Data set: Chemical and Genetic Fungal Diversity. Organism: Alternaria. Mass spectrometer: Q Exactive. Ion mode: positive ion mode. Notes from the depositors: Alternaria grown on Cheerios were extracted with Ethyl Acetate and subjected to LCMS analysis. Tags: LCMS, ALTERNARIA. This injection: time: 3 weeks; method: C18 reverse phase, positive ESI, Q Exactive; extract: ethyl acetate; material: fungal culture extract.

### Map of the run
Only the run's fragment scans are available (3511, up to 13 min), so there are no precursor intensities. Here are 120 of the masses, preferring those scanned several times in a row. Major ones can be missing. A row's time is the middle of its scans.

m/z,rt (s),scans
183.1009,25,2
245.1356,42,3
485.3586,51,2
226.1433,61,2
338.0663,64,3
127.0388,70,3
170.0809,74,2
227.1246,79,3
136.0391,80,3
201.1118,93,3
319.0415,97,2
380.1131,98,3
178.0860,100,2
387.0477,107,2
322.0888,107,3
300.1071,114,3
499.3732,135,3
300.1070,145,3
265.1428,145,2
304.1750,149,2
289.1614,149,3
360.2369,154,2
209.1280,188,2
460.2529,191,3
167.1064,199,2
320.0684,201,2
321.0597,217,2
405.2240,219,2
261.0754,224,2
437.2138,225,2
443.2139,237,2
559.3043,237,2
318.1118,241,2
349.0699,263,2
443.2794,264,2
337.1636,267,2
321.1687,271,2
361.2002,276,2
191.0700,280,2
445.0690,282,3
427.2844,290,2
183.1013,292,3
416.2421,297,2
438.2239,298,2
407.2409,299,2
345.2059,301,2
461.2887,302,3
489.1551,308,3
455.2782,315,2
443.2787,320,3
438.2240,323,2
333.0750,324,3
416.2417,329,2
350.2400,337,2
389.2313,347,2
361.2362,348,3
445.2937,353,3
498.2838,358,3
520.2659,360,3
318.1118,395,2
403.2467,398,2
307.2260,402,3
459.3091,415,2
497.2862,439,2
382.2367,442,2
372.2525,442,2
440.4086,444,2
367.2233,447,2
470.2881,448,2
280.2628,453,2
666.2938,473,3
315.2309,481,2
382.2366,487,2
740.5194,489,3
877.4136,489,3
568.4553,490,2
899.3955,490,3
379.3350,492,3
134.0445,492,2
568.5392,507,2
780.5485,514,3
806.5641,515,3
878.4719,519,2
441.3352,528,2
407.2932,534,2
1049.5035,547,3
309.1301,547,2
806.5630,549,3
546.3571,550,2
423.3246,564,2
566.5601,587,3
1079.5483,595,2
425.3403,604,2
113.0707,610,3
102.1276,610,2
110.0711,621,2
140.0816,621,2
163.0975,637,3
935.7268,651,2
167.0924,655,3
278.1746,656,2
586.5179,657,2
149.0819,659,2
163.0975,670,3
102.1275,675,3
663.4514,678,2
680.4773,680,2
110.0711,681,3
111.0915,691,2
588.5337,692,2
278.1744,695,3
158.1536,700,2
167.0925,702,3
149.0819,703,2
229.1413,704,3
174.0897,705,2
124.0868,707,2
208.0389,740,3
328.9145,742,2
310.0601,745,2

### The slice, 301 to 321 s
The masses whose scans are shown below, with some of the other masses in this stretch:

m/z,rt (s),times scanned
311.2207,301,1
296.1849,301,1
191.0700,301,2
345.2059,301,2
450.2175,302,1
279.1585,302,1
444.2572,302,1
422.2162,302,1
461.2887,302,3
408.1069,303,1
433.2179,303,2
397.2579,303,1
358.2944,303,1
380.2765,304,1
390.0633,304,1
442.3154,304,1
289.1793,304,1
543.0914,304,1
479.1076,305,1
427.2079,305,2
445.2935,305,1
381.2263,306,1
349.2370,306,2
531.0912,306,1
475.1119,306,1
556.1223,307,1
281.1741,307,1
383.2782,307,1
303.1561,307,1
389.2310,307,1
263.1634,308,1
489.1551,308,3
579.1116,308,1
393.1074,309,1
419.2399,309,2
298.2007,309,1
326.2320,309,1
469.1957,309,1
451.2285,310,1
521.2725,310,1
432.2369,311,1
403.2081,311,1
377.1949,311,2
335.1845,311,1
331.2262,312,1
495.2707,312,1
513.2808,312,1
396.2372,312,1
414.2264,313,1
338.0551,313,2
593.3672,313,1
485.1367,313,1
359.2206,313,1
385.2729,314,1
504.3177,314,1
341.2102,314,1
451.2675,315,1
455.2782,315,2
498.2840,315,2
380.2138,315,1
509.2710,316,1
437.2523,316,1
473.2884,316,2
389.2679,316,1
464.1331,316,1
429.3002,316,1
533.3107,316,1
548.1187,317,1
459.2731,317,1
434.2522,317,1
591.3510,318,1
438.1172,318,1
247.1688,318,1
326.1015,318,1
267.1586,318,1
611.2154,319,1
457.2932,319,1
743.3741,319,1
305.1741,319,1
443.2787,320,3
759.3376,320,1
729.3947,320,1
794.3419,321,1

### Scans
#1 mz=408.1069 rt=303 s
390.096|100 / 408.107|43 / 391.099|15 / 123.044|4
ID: Ion formula probably C22H18NO7+.
Annotated peaks: 408.107: C22H18NO7+ (precursor); 390.096: C22H16NO6+ (H2O lost); 123.044: C7H7O2+

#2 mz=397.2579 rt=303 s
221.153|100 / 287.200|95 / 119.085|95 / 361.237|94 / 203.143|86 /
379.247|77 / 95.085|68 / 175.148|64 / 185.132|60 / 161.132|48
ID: Ion formula C22H37O6+; adduct and structure open.
Annotated peaks: 379.247: C22H35O5+ (H2O lost); 361.237: C22H33O4+ (2 H2O lost); 287.200: C19H27O2+; 221.153: C14H21O2+; 203.143: C14H19O+; 185.132: C14H17+; 175.148: C13H19+; 161.132: C12H17+; 119.085: C9H11+; 95.085: C7H11+

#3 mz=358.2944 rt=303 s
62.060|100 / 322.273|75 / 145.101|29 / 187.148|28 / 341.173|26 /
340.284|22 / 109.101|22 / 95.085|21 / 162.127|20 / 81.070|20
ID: Ion formula C20H40NO4+; adduct and structure open.
Annotated peaks: 340.284: C20H38NO3+ (H2O lost); 322.273: C20H36NO2+ (2 H2O lost); 187.148: C14H19+; 162.127: C11H16N+; 145.101: C11H13+; 109.101: C8H13+; 95.085: C7H11+; 81.070: C6H9+; 62.060: C2H8NO+

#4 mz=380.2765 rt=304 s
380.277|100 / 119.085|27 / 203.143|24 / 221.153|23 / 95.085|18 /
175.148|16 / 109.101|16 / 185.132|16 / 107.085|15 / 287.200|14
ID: A weak lead: NAE 18:1;O2, C20H39NO4, [M+Na]+. This ion alone may not settle the call.
Annotated peaks: 380.277: C20H39NNaO4+ (precursor); 203.143: C14H19O+; 185.132: C14H17+; 175.148: C13H19+; 119.085: C9H11+; 109.101: C8H13+; 107.085: C8H11+; 95.085: C7H11+

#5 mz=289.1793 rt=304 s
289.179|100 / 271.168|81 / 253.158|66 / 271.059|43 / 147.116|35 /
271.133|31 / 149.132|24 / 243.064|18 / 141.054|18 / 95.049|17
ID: Ion formula C18H25O3+; adduct and structure open.
Annotated peaks: 289.179: C18H25O3+ (precursor); 271.168: C18H23O2+ (H2O lost); 253.158: C18H21O+ (2 H2O lost); 149.132: C11H17+; 147.116: C11H15+; 141.054: C7H9O3+; 95.049: C6H7O+

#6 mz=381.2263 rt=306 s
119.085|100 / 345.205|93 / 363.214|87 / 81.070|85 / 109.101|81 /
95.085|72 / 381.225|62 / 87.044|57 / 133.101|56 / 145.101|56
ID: Ion C21H33O6+, likely [M+H]+ of C21H32O6; structure open.
Annotated peaks: 381.225: C21H33O6+ (precursor); 345.205: C21H29O4+ (2 H2O lost); 145.101: C11H13+; 133.101: C10H13+; 119.085: C9H11+; 109.101: C8H13+; 95.085: C7H11+; 87.044: C4H7O2+; 81.070: C6H9+

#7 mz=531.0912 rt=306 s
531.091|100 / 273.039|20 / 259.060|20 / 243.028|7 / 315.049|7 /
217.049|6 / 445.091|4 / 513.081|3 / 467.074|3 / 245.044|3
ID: Ion C28H19O11+, likely [M+H]+ of C28H18O11; structure open.
Annotated peaks: 531.091: C28H19O11+ (precursor); 513.081: C28H17O10+ (H2O lost); 467.074: C27H15O8+ (CH2O2 + H2O lost); 445.091: C25H17O8+ (C3H2O3 lost); 315.049: C16H11O7+; 273.039: C14H9O6+; 259.060: C14H11O5+; 245.044: C13H9O5+; 243.028: C13H7O5+; 217.049: C12H9O4+
Candidates for C28H18O11 [M+H]+, with the chance of each: dialtenuisol, COc1cc(O)c2c(=O)oc3c(-c4c(O)cc5c(c4O)c(=O)oc4cc(O)cc(C)c45)c(O)c(O)cc3c2c1, p=16%; none of these, p=84%

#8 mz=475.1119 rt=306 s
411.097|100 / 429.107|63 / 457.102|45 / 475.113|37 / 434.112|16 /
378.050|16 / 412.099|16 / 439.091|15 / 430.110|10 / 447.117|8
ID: Mass differences fit H2O to 457.102, 2 H2O to 439.091, CH2O2 to 429.107, CH2O2 + H2O to 411.097. No confident formula. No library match.

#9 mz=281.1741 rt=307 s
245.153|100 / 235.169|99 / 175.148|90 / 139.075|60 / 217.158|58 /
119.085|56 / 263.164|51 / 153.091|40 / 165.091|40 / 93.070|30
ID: Ion formula C16H25O4+; adduct and structure open.
Annotated peaks: 263.164: C16H23O3+ (H2O lost); 245.153: C16H21O2+ (2 H2O lost); 235.169: C15H23O2+ (CH2O2 lost); 217.158: C15H21O+ (CH2O2 + H2O lost); 175.148: C13H19+; 165.091: C10H13O2+; 153.091: C9H13O2+; 139.075: C8H11O2+; 119.085: C9H11+; 93.070: C7H9+

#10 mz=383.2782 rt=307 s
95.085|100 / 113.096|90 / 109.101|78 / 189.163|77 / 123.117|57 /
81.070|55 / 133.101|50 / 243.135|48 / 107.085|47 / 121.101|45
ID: Ion C22H39O5+, likely [M+H]+ of C22H38O5; structure open.
Annotated peaks: 189.163: C14H21+; 133.101: C10H13+; 123.117: C9H15+; 121.101: C9H13+; 113.096: C7H13O+; 109.101: C8H13+; 107.085: C8H11+; 95.085: C7H11+; 81.070: C6H9+

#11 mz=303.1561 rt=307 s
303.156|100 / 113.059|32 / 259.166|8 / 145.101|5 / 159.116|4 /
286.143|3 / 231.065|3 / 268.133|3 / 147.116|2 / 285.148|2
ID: Tentatively CC1CCCC=CC2CC(O)CC2C(O)C=CC(=O)O1 (C16H24O4, [M+Na]+).
Annotated peaks: 303.156: C16H24NaO4+ (precursor); 259.166: C15H24NaO2+ (CO2 lost); 159.116: C12H15+; 147.116: C11H15+; 145.101: C11H13+; 113.059: C6H9O2+
Candidates for C16H24O4 [M+Na]+, with the chance of each: CC1CCCC=CC2CC(O)CC2C(O)C=CC(=O)O1, p=70%; CC1CCC2C(C)C(=O)OC34CC23C1CCC(C)(O)O4, p=7%; none of these, p=23%

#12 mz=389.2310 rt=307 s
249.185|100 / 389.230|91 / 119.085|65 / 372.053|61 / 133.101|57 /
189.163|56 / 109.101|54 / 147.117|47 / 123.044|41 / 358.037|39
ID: Ion formula C23H33O5+; adduct and structure open.
Annotated peaks: 389.230: C23H33O5+ (precursor); 249.185: C16H25O2+; 189.163: C14H21+; 147.117: C11H15+; 133.101: C10H13+; 123.044: C7H7O2+; 119.085: C9H11+; 109.101: C8H13+

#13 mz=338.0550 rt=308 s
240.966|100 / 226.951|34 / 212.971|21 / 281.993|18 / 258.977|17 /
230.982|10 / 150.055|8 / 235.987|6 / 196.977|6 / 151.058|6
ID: Reads as inorganic or metal-containing ion.

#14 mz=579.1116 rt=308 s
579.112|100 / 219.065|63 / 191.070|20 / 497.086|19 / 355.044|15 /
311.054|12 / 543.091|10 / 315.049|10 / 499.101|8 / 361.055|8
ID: Ion formula C29H23O13+; adduct and structure open.
Annotated peaks: 579.112: C29H23O13+ (precursor); 543.091: C29H19O11+ (2 H2O lost); 499.101: C28H19O9+ (CH4O4 lost); 497.086: C28H17O9+; 361.055: C17H13O9+; 355.044: C18H11O8+; 315.049: C16H11O7+; 311.054: C17H11O6+; 219.065: C12H11O4+; 191.070: C11H11O3+

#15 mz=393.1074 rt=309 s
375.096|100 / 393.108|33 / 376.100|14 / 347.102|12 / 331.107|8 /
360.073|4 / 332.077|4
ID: Ion formula C21H17N2O6+; adduct and structure open.
Annotated peaks: 393.108: C21H17N2O6+ (precursor); 375.096: C21H15N2O5+ (H2O lost); 347.102: C20H15N2O4+ (CH2O2 lost); 331.107: C20H15N2O3+ (CH2O3 lost)

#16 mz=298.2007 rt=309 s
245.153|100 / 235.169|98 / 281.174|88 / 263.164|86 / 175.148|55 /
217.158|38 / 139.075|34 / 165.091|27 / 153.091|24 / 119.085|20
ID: Appears at about the same time as scan 11, and the two masses fit one molecule, C16H24O4, as [M+Na]+ there and [M+NH4]+ here. So this ion is probably C16H28NO4+.
Annotated peaks: 281.174: C16H25O4+ (NH3 lost); 263.164: C16H23O3+ (H2O + NH3 lost); 245.153: C16H21O2+ (2 H2O + NH3 lost); 235.169: C15H23O2+ (CH5NO2 lost); 217.158: C15H21O+; 175.148: C13H19+; 165.091: C10H13O2+; 153.091: C9H13O2+; 139.075: C8H11O2+; 119.085: C9H11+

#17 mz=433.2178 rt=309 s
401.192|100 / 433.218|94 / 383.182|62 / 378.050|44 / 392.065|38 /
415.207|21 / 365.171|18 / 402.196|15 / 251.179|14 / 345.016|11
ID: Ion C22H34NaO7+, likely [M+Na]+ of C22H34O7; structure open.
Annotated peaks: 433.218: C22H34NaO7+ (precursor); 415.207: C22H32NaO6+ (H2O lost); 401.192: C21H30NaO6+ (CH4O lost); 251.179: C19H23+

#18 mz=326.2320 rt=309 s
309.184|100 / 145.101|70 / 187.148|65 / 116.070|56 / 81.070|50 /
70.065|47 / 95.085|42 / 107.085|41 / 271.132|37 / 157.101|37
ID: Ion formula probably C18H32NO4+.
Annotated peaks: 157.101: C12H13+; 145.101: C11H13+; 107.085: C8H11+; 95.085: C7H11+; 81.070: C6H9+

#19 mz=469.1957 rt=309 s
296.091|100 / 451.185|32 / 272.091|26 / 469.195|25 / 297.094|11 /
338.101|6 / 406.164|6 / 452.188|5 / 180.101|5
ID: Ion C25H29N2O7+, likely [M+H]+ of C25H28N2O7; structure open.
Annotated peaks: 469.195: C25H29N2O7+ (precursor); 451.185: C25H27N2O6+ (H2O lost); 406.164: C24H24NO5+ (CH5NO2 lost); 338.101: C19H16NO5+; 296.091: C17H14NO4+; 272.091: C15H14NO4+; 180.101: C10H14NO2+

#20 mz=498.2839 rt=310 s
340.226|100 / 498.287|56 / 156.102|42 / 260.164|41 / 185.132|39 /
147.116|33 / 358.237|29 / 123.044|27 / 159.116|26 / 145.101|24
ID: Ion formula C29H40NO6+; adduct and structure open.
Annotated peaks: 498.287: C29H40NO6+ (precursor); 358.237: C22H32NO3+; 340.226: C22H30NO2+; 260.164: C16H22NO2+; 185.132: C14H17+; 159.116: C12H15+; 156.102: C8H14NO2+; 147.116: C11H15+; 145.101: C11H13+; 123.044: C7H7O2+

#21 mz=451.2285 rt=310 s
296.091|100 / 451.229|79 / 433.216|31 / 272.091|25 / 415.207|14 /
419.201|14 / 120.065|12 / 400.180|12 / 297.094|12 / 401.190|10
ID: Ion formula C22H36NaO8+; adduct and structure open. A better scan would help confirm this.

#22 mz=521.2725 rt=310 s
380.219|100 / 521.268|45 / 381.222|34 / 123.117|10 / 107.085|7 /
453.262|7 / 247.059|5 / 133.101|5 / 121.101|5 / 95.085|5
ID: Ion formula probably C28H41O9+.
Annotated peaks: 521.268: C28H41O9+ (precursor); 380.219: C21H32O6+•; 247.059: C13H11O5+; 133.101: C10H13+; 123.117: C9H15+; 121.101: C9H13+; 107.085: C8H11+; 95.085: C7H11+

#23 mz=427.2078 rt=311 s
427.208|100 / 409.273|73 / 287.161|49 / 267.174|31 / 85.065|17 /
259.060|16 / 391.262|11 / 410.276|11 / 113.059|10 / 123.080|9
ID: Ion C23H32NaO6+, likely [M+Na]+ of C23H32O6; structure open.
Annotated peaks: 427.208: C23H32NaO6+ (precursor); 287.161: C16H24NaO3+; 267.174: C19H23O+; 259.060: C14H11O5+; 123.080: C8H11O+; 113.059: C6H9O2+; 85.065: C5H9O+

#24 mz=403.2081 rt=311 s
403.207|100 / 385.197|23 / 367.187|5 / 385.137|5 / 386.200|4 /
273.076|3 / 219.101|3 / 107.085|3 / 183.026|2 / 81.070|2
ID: Ion C21H32NaO6+, likely [M+Na]+ of C21H32O6; structure open.
Annotated peaks: 403.207: C21H32NaO6+ (precursor); 385.197: C21H30NaO5+ (H2O lost); 219.101: C13H15O3+; 183.026: C6H8NaO5+; 107.085: C8H11+; 81.070: C6H9+

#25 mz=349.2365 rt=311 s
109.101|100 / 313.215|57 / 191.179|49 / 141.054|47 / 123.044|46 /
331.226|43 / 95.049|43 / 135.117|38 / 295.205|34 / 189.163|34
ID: Ion C21H33O4+, likely [M+H]+ of C21H32O4; structure open. Class: Prenol lipids.
Annotated peaks: 331.226: C21H31O3+ (H2O lost); 313.215: C21H29O2+ (2 H2O lost); 295.205: C21H27O+ (3 H2O lost); 191.179: C14H23+; 189.163: C14H21+; 141.054: C7H9O3+; 135.117: C10H15+; 123.044: C7H7O2+; 109.101: C8H13+; 95.049: C6H7O+

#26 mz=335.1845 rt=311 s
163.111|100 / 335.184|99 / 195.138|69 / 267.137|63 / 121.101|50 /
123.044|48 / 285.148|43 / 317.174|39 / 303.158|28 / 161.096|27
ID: Ion formula C19H27O5+; adduct and structure open.
Annotated peaks: 335.184: C19H27O5+ (precursor); 317.174: C19H25O4+ (H2O lost); 303.158: C18H23O4+ (CH4O lost); 285.148: C18H21O3+; 267.137: C18H19O2+; 195.138: C12H19O2+; 163.111: C11H15O+; 161.096: C11H13O+; 123.044: C7H7O2+; 121.101: C9H13+

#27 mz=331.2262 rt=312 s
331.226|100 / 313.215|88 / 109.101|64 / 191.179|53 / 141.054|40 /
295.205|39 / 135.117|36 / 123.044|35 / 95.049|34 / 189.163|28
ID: Ion formula C21H31O3+; adduct and structure open. Class: Prenol lipids.
Annotated peaks: 331.226: C21H31O3+ (precursor); 313.215: C21H29O2+ (H2O lost); 295.205: C21H27O+ (2 H2O lost); 191.179: C14H23+; 189.163: C14H21+; 141.054: C7H9O3+; 135.117: C10H15+; 123.044: C7H7O2+; 109.101: C8H13+; 95.049: C6H7O+

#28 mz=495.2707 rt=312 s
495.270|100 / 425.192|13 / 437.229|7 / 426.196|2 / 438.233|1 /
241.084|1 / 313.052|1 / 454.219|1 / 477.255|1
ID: Ion C28H40NaO6+, likely [M+Na]+ of C28H40O6; structure open.
Annotated peaks: 495.270: C28H40NaO6+ (precursor); 437.229: C25H34NaO5+ (C3H6O lost); 425.192: C23H30NaO6+ (C5H10 lost); 241.084: C13H14NaO3+

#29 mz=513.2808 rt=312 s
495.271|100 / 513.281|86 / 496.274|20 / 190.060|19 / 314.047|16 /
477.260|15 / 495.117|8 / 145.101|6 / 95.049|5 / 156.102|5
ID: Ion C28H42NaO7+, likely [M+Na]+ of C28H42O7; structure open.
Annotated peaks: 513.281: C28H42NaO7+ (precursor); 495.271: C28H40NaO6+ (H2O lost); 190.060: C9H11NaO3+•; 145.101: C11H13+; 95.049: C6H7O+

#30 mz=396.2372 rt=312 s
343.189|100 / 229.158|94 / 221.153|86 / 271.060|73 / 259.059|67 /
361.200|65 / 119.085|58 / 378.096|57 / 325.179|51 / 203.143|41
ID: Ion formula C21H34NO6+; adduct and structure open.
Annotated peaks: 361.200: C21H29O5+ (H2O + NH3 lost); 343.189: C21H27O4+ (2 H2O + NH3 lost); 325.179: C21H25O3+; 229.158: C16H21O+; 221.153: C14H21O2+; 203.143: C14H19O+; 119.085: C9H11+

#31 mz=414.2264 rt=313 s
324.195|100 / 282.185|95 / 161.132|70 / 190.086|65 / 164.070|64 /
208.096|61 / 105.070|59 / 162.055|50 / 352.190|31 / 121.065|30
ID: Ion C24H32NO5+, likely [M+H]+ of C24H31NO5; structure open.
Annotated peaks: 352.190: C22H26NO3+ (C2H6O2 lost); 324.195: C21H26NO2+ (C3H6O3 lost); 282.185: C19H24NO+; 208.096: C11H14NO3+; 190.086: C11H12NO2+; 164.070: C9H10NO2+; 162.055: C9H8NO2+; 161.132: C12H17+; 121.065: C8H9O+; 105.070: C8H9+

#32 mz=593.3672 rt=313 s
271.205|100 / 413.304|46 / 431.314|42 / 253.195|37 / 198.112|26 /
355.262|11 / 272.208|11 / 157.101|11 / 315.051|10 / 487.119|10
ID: Ion C33H53O9+, likely [M+H]+ of C33H52O9; structure open. Class: Steroids and steroid derivatives.
Annotated peaks: 431.314: C27H43O4+; 413.304: C27H41O3+; 355.262: C24H35O2+; 271.205: C19H27O+; 253.195: C19H25+; 157.101: C12H13+

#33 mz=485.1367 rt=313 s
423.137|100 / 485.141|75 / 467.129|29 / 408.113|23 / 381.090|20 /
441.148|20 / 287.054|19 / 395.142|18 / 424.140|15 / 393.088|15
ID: Mass differences fit CO2 to 441.148. Tentative formulas, best first: C18H26N2NaO12+ 0.56; C24H25N2O7S+ 0.44. If right, neutral C18H26N2O12, [M+Na]+. If C18H26N2NaO12+: assigned product ions: 441.148 C17H26N2NaO10+, 423.137 C17H24N2NaO9+, 408.113 C15H22NO12+, 395.142 C16H24N2NaO8+, 393.088 C15H18N2NaO9+, 381.090 C14H18N2NaO9+, 287.054 C15H11O6+. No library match.

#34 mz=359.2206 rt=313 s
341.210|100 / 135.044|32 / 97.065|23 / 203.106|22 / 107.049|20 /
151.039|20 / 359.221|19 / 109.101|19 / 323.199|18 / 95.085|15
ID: Ion formula C22H31O4+; adduct and structure open.
Annotated peaks: 359.221: C22H31O4+ (precursor); 341.210: C22H29O3+ (H2O lost); 323.199: C22H27O2+ (2 H2O lost); 203.106: C13H15O2+; 151.039: C8H7O3+; 135.044: C8H7O2+; 109.101: C8H13+; 107.049: C7H7O+; 97.065: C6H9O+; 95.085: C7H11+

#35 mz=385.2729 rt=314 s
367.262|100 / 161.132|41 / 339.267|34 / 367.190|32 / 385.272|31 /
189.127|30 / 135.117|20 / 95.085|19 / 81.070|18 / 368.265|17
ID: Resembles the [M+H-H2O]+ spectrum of Methyl Deoxycholate (COC(=O)CCC(C)C1CCC2C3CCC4CC(O)CCC4(C)C3CC(O)C12C, m/z 389.3050); the precursor differs by -H4. (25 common, 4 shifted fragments) That gives C25H37O3+. The formula is firmer than the structure.
Annotated peaks: 385.272: C25H37O3+ (precursor); 367.262: C25H35O2+ (H2O lost); 339.267: C24H35O+ (CH2O2 lost); 161.132: C12H17+; 135.117: C10H15+; 95.085: C7H11+; 81.070: C6H9+

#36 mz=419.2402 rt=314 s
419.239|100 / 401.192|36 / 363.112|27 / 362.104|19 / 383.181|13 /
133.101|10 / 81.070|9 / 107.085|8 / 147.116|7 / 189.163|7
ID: Ion formula probably C24H35O6+. A better scan would help confirm this.

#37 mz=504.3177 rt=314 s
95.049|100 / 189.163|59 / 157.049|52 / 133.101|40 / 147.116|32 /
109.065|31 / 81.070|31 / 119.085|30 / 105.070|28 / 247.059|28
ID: Ion formula probably C25H46NO9+. This ion alone may not settle the call.
Annotated peaks: 247.059: C13H11O5+; 189.163: C14H21+; 157.049: C7H9O4+; 147.116: C11H15+; 133.101: C10H13+; 119.085: C9H11+; 109.065: C7H9O+; 105.070: C8H9+; 95.049: C6H7O+; 81.070: C6H9+

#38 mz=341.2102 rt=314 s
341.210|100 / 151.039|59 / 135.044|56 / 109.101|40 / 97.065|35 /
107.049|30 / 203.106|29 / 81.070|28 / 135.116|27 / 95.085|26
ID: Ion formula C22H29O3+; adduct and structure open.
Annotated peaks: 341.210: C22H29O3+ (precursor); 203.106: C13H15O2+; 151.039: C8H7O3+; 135.116: C10H15+; 135.044: C8H7O2+; 109.101: C8H13+; 107.049: C7H7O+; 97.065: C6H9O+; 95.085: C7H11+; 81.070: C6H9+

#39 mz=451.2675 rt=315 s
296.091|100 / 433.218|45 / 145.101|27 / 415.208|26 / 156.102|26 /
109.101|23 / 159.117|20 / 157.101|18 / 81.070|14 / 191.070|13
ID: Ion formula probably C25H39O7+.

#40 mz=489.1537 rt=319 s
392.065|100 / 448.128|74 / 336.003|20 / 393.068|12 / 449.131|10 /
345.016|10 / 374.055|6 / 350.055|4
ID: No confident formula. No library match.

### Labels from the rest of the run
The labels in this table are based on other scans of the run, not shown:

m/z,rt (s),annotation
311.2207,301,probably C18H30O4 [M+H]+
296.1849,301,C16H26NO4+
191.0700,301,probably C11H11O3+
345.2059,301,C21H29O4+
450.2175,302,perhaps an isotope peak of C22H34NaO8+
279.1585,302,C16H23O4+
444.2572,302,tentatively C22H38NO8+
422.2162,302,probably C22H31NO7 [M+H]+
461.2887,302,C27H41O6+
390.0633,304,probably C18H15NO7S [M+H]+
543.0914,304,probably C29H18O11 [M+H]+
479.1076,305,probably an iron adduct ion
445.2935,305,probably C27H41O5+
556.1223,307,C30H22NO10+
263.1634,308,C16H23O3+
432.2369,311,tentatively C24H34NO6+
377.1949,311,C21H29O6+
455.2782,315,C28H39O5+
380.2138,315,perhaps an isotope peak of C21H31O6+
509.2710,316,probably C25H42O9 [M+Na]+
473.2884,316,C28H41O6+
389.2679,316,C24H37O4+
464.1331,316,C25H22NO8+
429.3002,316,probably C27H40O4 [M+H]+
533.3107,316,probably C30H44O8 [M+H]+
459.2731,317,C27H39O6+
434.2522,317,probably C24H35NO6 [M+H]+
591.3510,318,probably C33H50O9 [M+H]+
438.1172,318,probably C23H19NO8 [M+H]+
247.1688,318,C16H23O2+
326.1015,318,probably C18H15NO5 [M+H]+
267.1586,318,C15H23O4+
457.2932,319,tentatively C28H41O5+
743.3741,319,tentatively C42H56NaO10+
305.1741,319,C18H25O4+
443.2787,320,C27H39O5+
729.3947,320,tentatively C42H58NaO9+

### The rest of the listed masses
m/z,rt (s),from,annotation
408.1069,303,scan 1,tentatively C22H18NO7+
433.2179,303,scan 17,probably C22H34O7 [M+Na]+
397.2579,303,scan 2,C22H37O6+
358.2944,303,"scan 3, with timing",probably [M+H]+ of the molecule that gives 380.2765 (tentatively NAE 18:1;O2)
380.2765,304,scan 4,"tentatively NAE 18:1;O2, C20H39NO4 [M+Na]+"
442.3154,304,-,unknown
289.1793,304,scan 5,C18H25O3+
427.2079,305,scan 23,probably C23H32O6 [M+Na]+
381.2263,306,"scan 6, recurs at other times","probably C21H32O6 [M+H]+ (perhaps background, or a peak's tail)"
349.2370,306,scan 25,probably C21H32O4 [M+H]+
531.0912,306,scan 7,probably C28H18O11 [M+H]+
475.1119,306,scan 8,unknown
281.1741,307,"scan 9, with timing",probably [M+H]+ of the molecule that gives 303.1561 (tentatively CC1CCCC=CC2CC(O)CC2C(O)C=CC(=O)O1)
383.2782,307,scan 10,probably C22H38O5 [M+H]+
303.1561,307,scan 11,"tentatively CC1CCCC=CC2CC(O)CC2C(O)C=CC(=O)O1, C16H24O4 [M+Na]+"
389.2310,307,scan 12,C23H33O5+
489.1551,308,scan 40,unknown
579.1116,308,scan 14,C29H23O13+
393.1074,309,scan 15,C21H17N2O6+
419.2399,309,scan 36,tentatively C24H35O6+
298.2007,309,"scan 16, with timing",probably [M+NH4]+ of the molecule that gives 303.1561 (tentatively CC1CCCC=CC2CC(O)CC2C(O)C=CC(=O)O1)
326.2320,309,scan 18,tentatively C18H32NO4+
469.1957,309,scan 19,probably C25H28N2O7 [M+H]+
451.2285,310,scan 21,probably C22H36NaO8+
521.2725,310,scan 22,tentatively C28H41O9+
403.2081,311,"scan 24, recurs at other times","probably C21H32O6 [M+Na]+ (perhaps background, or a peak's tail)"
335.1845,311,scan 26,C19H27O5+
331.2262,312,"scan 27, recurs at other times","C21H31O3+ (perhaps background, or a peak's tail)"
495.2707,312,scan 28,probably C28H40O6 [M+Na]+
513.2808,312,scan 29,probably C28H42O7 [M+Na]+
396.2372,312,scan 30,C21H34NO6+
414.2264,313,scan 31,probably C24H31NO5 [M+H]+
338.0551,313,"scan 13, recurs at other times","probably an inorganic or metal-containing ion (perhaps background, or a peak's tail)"
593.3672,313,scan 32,probably C33H52O9 [M+H]+
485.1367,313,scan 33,unknown
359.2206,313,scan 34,C22H31O4+
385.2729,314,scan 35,C25H37O3+
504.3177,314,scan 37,tentatively C25H46NO9+
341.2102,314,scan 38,C22H29O3+
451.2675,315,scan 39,tentatively C25H39O7+
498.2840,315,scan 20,C29H40NO6+
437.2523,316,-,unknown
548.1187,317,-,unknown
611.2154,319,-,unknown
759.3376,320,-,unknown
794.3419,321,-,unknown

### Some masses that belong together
- At 304 s, 2 masses probably come from one molecule, tentatively NAE 18:1;O2 (C20H39NO4): 380.2765 [M+Na]+ and 358.2944 [M+H]+.
- At 307 s, 3 masses probably come from one molecule, tentatively CC1CCCC=CC2CC(O)CC2C(O)C=CC(=O)O1 (C16H24O4): 303.1561 [M+Na]+, 281.1741 [M+H]+ and 298.2007 [M+NH4]+.